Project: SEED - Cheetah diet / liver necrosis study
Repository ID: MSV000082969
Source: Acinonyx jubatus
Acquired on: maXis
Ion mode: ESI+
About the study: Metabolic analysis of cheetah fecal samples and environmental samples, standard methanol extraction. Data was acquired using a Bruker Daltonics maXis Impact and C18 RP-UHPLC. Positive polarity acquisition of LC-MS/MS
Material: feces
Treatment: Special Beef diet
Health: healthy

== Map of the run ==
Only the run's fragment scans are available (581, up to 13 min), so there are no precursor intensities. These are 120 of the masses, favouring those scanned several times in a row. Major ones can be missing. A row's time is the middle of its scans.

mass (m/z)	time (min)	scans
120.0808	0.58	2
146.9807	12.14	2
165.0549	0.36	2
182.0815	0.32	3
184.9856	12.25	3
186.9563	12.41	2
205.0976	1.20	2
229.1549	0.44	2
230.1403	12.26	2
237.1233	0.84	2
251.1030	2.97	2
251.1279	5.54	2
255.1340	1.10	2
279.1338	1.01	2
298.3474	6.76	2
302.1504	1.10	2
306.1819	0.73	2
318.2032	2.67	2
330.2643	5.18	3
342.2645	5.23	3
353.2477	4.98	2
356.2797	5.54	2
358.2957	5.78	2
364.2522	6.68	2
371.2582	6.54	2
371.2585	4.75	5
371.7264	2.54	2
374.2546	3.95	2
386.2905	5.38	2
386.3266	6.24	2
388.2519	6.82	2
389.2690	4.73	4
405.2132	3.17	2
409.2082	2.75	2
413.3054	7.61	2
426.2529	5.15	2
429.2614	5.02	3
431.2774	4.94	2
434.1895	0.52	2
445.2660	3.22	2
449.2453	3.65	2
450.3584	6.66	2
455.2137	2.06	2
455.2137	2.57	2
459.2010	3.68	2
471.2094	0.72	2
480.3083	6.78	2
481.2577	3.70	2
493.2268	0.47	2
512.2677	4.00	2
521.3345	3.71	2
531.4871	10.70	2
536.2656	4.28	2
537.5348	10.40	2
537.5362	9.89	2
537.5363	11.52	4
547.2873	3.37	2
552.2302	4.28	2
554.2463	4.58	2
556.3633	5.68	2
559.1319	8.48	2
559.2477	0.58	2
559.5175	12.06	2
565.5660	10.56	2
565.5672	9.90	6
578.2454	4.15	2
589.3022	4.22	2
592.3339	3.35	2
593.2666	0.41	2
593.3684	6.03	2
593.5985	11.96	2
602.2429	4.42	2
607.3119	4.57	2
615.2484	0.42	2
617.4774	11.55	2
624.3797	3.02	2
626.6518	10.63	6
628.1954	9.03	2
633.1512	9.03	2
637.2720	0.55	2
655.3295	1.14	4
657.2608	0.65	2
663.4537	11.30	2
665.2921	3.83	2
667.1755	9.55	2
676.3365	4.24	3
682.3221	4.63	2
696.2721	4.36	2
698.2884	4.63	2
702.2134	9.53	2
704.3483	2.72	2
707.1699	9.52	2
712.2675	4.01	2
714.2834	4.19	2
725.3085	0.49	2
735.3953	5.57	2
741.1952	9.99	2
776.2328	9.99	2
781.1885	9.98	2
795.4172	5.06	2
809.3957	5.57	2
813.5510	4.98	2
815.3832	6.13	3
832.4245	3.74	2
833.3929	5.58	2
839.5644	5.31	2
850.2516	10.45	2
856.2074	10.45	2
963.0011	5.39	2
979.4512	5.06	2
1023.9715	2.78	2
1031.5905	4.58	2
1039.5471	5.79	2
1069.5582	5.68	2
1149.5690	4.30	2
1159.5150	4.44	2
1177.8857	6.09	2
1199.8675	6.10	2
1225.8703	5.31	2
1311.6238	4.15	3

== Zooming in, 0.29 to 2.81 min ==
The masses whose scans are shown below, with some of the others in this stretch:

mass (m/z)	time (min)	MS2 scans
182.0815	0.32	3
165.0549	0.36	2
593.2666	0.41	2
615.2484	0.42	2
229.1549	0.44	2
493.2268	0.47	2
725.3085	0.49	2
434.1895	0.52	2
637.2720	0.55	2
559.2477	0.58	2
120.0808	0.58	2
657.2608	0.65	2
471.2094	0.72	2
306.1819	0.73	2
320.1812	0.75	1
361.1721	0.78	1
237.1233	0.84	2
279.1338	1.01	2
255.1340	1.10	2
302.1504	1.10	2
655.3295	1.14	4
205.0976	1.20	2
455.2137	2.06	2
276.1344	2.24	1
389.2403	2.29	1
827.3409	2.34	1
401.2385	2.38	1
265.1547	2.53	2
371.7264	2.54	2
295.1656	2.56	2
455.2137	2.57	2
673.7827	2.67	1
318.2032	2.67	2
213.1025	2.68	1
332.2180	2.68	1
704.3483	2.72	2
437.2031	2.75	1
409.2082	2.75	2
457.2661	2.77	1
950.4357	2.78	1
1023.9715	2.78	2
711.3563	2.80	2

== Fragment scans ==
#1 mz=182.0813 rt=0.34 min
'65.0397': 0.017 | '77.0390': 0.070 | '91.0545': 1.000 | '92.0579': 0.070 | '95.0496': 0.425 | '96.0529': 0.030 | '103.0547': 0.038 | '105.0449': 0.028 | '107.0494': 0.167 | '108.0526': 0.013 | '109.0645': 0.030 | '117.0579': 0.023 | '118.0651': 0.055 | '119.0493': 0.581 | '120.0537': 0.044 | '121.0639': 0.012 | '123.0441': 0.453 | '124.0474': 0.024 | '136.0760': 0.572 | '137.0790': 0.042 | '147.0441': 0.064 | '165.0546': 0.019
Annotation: Neutral formula C9H11NO3 ([M+H]+); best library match Tyrosine, SMILES NC(Cc1ccc(O)cc1)C(=O)O. (Organic acids and derivatives / Carboxylic acids and derivatives).
Peaks: 77.0390 C6H5+ phenyl; 91.0545 C7H7+ benzyl/tropylium; 95.0496 C6H7O+ from *c1ccc(O)cc1; 103.0547 C8H7+ (CH5NO3 lost); 107.0494 C7H7O+ hydroxybenzyl; 109.0645 C7H9O+ from *Cc1ccc(O)cc1; 118.0651 C8H8N+ (CH2O2 + H2O lost); 119.0493 C8H7O+ (CH5NO2 lost); 123.0441 C7H7O2+ (C2H5NO lost); 136.0760 C8H10NO+ tyrosine immonium; 147.0441 C9H7O2+ (H2O + NH3 lost); 165.0546 C9H9O3+ (NH3 lost)

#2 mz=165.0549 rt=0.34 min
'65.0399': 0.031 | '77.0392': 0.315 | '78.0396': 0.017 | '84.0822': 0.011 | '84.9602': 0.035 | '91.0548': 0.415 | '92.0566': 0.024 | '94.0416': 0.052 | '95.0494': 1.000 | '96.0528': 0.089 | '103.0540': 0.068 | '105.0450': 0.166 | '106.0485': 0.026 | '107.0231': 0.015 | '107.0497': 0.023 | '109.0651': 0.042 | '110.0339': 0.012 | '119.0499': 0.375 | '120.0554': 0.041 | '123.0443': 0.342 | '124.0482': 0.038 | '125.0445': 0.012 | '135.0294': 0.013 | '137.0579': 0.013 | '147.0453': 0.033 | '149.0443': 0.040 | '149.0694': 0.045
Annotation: The ion is C9H9O3+.
Peaks: 77.0392 C6H5+ (C3H4O3 lost); 91.0548 C7H7+ (C2H2O3 lost); 95.0494 C6H7O+ (C3H2O2 lost); 103.0540 C8H7+ (CH2O3 lost); 109.0651 C7H9O+ (C2O2 lost); 119.0499 C8H7O+ (CH2O2 lost); 123.0443 C7H7O2+ (C2H2O lost)

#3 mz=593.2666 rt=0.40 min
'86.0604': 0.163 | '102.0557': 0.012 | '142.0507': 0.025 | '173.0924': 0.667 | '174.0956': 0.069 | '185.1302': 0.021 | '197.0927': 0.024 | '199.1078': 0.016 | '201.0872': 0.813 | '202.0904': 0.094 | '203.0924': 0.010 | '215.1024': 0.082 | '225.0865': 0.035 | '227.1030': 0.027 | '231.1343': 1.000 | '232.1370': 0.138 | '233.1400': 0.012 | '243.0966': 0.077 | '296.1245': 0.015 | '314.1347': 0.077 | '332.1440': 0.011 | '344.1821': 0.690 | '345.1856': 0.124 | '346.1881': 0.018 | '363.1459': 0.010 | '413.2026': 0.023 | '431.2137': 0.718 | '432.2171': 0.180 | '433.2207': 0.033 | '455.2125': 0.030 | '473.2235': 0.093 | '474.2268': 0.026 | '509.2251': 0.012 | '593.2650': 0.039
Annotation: C24H41N4O13+; most likely C24H40N4O13 as [M+H]+. No structure assigned.
Structure candidates for C24H40N4O13 [M+H]+, most likely first: CC(C)C(NC(=O)C1CC(O)CN1C(=O)C1CC(O)CN1C(=O)C(N)COC1OC(CO)C(O)C(O)C1O)C(=O)O (in silico): 14%; other: 86%
Peaks: 86.0604 C4H8NO+; 173.0924 C7H13N2O3+; 201.0872 C8H13N2O4+; 215.1024 C9H15N2O4+; 231.1343 C10H19N2O4+; 314.1347 C13H20N3O6+; 344.1821 C15H26N3O6+; 431.2137 C18H31N4O8+; 593.2650 C24H41N4O13+ precursor

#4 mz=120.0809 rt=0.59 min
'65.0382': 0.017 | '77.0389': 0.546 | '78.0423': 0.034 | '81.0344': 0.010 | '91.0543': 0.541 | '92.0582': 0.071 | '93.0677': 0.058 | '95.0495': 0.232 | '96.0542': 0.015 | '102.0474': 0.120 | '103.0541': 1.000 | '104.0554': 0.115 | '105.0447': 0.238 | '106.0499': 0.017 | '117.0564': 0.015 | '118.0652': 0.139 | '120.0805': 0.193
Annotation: The ion is C8H10N+.
Peaks: 77.0389 C6H5+ (C2H5N lost); 91.0543 C7H7+ (CH3N lost); 102.0474 C8H6+•; 103.0541 C8H7+ (NH3 lost); 120.0805 C8H10N+ precursor

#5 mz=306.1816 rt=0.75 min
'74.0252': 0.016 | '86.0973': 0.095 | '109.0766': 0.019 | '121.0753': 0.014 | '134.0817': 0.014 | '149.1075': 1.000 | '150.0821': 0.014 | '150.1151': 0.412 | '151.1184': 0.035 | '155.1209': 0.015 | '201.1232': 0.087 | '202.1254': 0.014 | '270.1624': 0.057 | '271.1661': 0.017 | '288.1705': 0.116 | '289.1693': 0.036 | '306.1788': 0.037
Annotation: Ion formula probably C16H24N3O3+. This ion alone may not settle the call.
Peaks: 86.0973 C5H12N+; 149.1075 C9H13N2+; 150.1151 C9H14N2+•; 201.1232 C9H17N2O3+; 288.1705 C16H22N3O2+ (H2O lost); 306.1788 C16H24N3O3+ precursor

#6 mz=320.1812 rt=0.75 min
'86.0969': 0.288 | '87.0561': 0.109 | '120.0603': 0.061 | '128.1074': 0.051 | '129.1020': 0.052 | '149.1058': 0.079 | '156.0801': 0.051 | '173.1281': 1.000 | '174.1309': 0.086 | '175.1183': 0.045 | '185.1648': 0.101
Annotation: C13H26N3O6+; most likely C13H25N3O6 as [M+H]+. No structure assigned.
Peaks: 86.0969 C5H12N+; 87.0561 C3H7N2O+; 128.1074 C7H14NO+; 129.1020 C6H13N2O+; 156.0801 C11H10N+; 173.1281 C8H17N2O2+; 185.1648 C10H21N2O+

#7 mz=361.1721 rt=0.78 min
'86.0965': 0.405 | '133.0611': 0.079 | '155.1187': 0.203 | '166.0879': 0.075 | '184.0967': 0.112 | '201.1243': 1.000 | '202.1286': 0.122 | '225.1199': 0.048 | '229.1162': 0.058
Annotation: C14H25N4O7+; most likely C14H24N4O7 as [M+H]+. No structure assigned. Likely class: Polypeptides.
Structure candidates for C14H24N4O7 [M+H]+, most likely first: Asp-Leu-Asn, CC(C)CC(NC(=O)C(N)CC(=O)O)C(=O)NC(CC(N)=O)C(=O)O: 15%; other: 85%
Peaks: 86.0965 C5H12N+; 133.0611 C4H9N2O3+; 155.1187 C8H15N2O+; 184.0967 C9H14NO3+; 201.1243 C9H17N2O3+; 225.1199 C6H17N4O5+

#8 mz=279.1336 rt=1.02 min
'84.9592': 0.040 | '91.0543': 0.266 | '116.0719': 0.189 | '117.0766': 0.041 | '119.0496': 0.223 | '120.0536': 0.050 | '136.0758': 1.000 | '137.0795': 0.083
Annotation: [M+H]+ of C14H18N2O4: tyrosyl-proline, NC(Cc1ccc(O)cc1)C(=O)N1CCCC1C(=O)O, or an isomer much like it. Likely class: Carboxylic acids and derivatives.
Peaks: 91.0543 C7H7+; 119.0496 C8H7O+; 136.0758 C8H10NO+

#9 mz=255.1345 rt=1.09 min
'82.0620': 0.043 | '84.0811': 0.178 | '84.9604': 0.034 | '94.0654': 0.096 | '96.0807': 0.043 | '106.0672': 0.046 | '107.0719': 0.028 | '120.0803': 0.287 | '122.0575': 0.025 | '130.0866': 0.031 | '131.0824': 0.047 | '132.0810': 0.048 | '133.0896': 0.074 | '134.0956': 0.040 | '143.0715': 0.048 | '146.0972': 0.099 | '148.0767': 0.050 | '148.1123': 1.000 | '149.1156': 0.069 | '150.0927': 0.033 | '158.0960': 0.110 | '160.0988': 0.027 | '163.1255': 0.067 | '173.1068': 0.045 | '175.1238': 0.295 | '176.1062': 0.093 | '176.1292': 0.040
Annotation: C12H19N2O4+; most likely C12H18N2O4 as [M+H]+. No structure assigned.
Peaks: 84.0811 C5H10N+; 94.0654 C6H8N+; 96.0807 C6H10N+; 120.0803 C8H10N+; 131.0824 C5H11N2O2+; 132.0810 C9H10N+; 146.0972 C10H12N+; 148.0767 C9H10NO+; 148.1123 C10H14N+; 158.0960 C11H12N+; 173.1068 C11H13N2+; 175.1238 C11H15N2+ (CH4O4 lost); 176.1062 C11H14NO+ (CH5NO3 lost)

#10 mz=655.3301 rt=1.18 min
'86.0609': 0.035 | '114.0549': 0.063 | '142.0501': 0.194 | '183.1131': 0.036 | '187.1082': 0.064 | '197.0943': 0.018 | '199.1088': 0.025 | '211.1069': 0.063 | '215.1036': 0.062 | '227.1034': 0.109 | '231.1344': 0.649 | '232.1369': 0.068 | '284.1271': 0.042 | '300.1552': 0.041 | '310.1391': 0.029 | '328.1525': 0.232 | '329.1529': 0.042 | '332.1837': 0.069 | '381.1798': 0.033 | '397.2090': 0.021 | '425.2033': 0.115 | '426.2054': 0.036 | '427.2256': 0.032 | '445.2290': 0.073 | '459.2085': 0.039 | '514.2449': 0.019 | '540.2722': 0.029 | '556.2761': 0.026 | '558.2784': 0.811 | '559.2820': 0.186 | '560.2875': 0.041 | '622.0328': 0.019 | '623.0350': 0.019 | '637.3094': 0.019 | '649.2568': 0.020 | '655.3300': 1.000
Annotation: C29H47N6O11+; most likely C29H46N6O11 as [M+H]+. No structure assigned. Likely class: Carboxylic acids and derivatives.
Structure candidates for C29H46N6O11 [M+H]+, most likely first: CC(C)C(NC(=O)C1CC(O)CN1C(=O)C(NC(=O)C1CC(O)CN1C(=O)C1CC(O)CN1C(=O)C1CCCN1)C(C)O)C(=O)O (in silico): 16%; other: 84%
Peaks: 86.0609 C4H8NO+; 114.0549 C5H8NO2+; 142.0501 C6H8NO3+; 183.1131 C9H15N2O2+; 187.1082 C8H15N2O3+; 231.1344 C10H19N2O4+; 300.1552 C13H22N3O5+; 445.2290 C19H33N4O8+; 459.2085 C19H31N4O9+; 558.2784 C24H40N5O10+ (C5H7NO lost); 655.3300 C29H47N6O11+ precursor

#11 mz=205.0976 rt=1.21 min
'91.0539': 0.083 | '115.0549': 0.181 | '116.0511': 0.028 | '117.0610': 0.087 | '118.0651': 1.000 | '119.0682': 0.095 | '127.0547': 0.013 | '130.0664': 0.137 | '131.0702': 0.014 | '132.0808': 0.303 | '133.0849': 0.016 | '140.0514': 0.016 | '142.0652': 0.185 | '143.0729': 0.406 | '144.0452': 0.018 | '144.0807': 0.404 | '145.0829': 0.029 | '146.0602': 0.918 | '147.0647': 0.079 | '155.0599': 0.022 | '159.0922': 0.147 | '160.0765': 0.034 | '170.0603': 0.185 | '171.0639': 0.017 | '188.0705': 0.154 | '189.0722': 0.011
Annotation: Tryptophan, C11H12N2O2, [M+H]+, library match (level 2). SMILES NC(Cc1c[nH]c2ccccc12)C(=O)O.
Peaks: 91.0539 C7H7+; 115.0549 C9H7+ (C2H6N2O2 lost); 118.0651 C8H8N+ from *c1c[nH]c2ccccc12; 127.0547 C10H7+ (CH6N2O2 lost); 132.0808 C9H10N+ from *Cc1c[nH]c2ccccc12; 142.0652 C10H8N+ (CH5NO2 lost); 143.0729 C10H9N+•; 144.0807 C10H10N+ (CH3NO2 lost); 146.0602 C9H8NO+ (C2H5NO lost); 159.0922 C10H11N2+ tryptophan immonium; 170.0603 C11H8NO+ (H2O + NH3 lost); 188.0705 C11H10NO2+ (NH3 lost)

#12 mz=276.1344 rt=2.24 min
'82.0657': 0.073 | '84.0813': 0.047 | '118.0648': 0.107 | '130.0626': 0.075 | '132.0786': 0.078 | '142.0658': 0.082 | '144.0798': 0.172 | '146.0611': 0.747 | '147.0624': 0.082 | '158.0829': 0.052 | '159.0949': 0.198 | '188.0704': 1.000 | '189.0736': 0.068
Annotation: C14H18N3O3+; most likely C14H17N3O3 as [M+H]+. No structure assigned.
Structure candidates for C14H17N3O3 [M+H]+, most likely first: Alanyl-tryptophan, CC(N)C(=O)NC(Cc1c[nH]c2ccccc12)C(=O)O: 54%; other: 46%
Peaks: 82.0657 C5H8N+; 84.0813 C5H10N+; 118.0648 C8H8N+; 142.0658 C10H8N+; 146.0611 C9H8NO+; 188.0704 C11H10NO2+ (C3H8N2O lost)

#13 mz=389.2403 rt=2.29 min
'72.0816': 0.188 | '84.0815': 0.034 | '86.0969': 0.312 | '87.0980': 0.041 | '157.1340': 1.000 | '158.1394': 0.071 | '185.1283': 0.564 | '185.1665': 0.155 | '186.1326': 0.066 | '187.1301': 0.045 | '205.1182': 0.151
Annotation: C17H33N4O6+; most likely C17H32N4O6 as [M+H]+. No structure assigned. Likely class: Polypeptides.
Peaks: 72.0816 C4H10N+; 86.0969 C5H12N+; 157.1340 C8H17N2O+; 185.1283 C9H17N2O2+; 205.1182 C8H17N2O4+

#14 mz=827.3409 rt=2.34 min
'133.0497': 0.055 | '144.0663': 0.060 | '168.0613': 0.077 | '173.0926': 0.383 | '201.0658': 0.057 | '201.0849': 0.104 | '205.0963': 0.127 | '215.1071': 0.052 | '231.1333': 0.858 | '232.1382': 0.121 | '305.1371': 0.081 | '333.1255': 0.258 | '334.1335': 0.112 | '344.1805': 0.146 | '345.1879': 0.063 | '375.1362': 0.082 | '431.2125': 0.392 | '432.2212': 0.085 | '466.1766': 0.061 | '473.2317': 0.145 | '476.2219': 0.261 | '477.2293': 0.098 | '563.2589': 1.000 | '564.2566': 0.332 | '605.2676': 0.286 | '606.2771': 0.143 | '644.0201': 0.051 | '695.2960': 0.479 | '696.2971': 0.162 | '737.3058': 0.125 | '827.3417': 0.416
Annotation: Fragments with one fitting formula: 173.0926 C7H13N2O3+, 144.0663 C6H10NO3+, 133.0497 C5H9O4+.

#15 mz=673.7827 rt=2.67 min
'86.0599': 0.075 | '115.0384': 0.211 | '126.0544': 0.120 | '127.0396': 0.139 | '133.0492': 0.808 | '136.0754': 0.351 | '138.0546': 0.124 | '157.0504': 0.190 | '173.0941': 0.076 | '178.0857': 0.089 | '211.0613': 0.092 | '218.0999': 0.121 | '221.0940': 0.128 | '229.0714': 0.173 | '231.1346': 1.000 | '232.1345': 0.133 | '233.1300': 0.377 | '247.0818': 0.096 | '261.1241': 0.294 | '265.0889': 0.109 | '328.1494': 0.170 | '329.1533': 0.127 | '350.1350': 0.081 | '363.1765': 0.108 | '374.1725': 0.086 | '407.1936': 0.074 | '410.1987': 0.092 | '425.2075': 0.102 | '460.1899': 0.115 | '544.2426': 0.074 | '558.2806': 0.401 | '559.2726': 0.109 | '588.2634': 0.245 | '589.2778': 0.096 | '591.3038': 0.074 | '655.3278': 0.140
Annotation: Fragments with one fitting formula: 127.0396 C6H7O3+, 86.0599 C4H8NO+.

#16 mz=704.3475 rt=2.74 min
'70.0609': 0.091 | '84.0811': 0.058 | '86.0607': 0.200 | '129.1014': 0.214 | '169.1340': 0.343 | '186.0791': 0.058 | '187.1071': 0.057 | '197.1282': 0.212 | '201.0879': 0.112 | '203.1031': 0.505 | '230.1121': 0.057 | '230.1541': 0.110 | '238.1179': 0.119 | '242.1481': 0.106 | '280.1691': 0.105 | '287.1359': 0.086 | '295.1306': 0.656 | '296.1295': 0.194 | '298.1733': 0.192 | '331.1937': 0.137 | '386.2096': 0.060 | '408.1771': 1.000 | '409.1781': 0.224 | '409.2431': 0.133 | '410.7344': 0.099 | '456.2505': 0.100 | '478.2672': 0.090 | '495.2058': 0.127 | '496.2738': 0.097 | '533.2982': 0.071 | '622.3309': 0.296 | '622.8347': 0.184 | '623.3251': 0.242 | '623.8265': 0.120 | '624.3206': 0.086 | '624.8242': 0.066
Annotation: Fragments with one fitting formula: 169.1340 C9H17N2O+, 86.0607 C4H8NO+, 84.0811 C5H10N+.

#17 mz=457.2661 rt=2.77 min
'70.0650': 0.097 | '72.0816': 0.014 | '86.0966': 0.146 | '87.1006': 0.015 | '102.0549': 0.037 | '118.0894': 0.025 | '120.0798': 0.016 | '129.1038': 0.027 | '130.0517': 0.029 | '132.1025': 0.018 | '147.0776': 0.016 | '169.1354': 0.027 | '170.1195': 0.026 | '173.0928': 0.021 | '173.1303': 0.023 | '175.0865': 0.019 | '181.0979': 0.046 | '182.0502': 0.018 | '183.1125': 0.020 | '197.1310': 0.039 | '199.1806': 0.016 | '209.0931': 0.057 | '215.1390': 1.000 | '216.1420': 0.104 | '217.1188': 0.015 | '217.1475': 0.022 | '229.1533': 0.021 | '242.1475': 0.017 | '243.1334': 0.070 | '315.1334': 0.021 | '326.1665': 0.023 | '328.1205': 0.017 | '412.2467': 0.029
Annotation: The ion is C21H37N4O7+. Likely class: Polypeptides.
Peaks: 70.0650 C4H8N+; 86.0966 C5H12N+; 181.0979 C9H13N2O2+; 209.0931 C10H13N2O3+; 215.1390 C10H19N2O3+; 243.1334 C11H19N2O4+

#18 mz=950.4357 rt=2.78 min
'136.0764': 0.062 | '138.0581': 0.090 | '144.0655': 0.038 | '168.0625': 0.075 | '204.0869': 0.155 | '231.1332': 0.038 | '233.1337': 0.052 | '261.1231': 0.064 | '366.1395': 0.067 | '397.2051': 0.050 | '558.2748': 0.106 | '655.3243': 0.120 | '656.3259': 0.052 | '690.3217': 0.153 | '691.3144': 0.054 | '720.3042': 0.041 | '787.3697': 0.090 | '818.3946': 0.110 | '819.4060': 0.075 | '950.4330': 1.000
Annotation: Mass differences fit C5H8O4 to 818.3946. Fragments with one fitting formula: 144.0655 C6H10NO3+, 136.0764 C8H10NO+. Possible markers: 136.0764 (tyrosine immonium).

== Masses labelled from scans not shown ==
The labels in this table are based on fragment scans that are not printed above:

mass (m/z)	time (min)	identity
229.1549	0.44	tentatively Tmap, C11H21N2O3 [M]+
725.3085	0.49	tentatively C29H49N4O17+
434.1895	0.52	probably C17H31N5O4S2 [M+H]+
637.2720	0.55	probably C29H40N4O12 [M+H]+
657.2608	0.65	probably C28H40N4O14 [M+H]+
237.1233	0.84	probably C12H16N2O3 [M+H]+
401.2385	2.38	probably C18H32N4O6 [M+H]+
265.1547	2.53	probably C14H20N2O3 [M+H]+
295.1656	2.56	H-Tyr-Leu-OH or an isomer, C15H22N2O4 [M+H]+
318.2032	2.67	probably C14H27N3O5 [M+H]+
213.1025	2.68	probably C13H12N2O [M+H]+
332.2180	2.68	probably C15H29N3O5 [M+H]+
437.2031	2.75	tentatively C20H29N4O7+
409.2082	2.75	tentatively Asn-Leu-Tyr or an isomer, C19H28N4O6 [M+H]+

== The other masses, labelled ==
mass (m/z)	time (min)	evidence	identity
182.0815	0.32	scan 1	putatively Tyrosine, C9H11NO3 [M+H]+
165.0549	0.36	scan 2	C9H9O3+
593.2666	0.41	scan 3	probably C24H40N4O13 [M+H]+
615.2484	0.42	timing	probably [M+Na]+ of the molecule that gives 593.2666 (C24H40N4O13)
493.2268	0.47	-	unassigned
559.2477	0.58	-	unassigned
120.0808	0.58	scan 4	C8H10N+
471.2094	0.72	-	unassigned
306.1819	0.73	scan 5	tentatively C16H24N3O3+
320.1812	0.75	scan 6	probably C13H25N3O6 [M+H]+
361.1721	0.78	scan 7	probably C14H24N4O7 [M+H]+
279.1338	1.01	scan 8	tyrosyl-proline or an isomer, C14H18N2O4 [M+H]+
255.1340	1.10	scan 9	probably C12H18N2O4 [M+H]+
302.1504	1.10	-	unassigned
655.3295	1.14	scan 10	probably C29H46N6O11 [M+H]+
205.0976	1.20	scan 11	putatively Tryptophan, C11H12N2O2 [M+H]+
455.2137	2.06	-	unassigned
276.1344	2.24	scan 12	probably C14H17N3O3 [M+H]+
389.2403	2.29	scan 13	probably C17H32N4O6 [M+H]+
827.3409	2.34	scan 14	unassigned
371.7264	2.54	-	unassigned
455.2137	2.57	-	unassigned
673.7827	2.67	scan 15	unassigned
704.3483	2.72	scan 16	unassigned
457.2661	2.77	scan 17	C21H37N4O7+
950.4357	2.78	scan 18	unassigned
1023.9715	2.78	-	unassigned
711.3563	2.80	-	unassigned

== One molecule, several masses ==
- At 0.41 min, 2 masses probably come from one molecule, C24H40N4O13: 593.2666 [M+H]+ and 615.2484 [M+Na]+.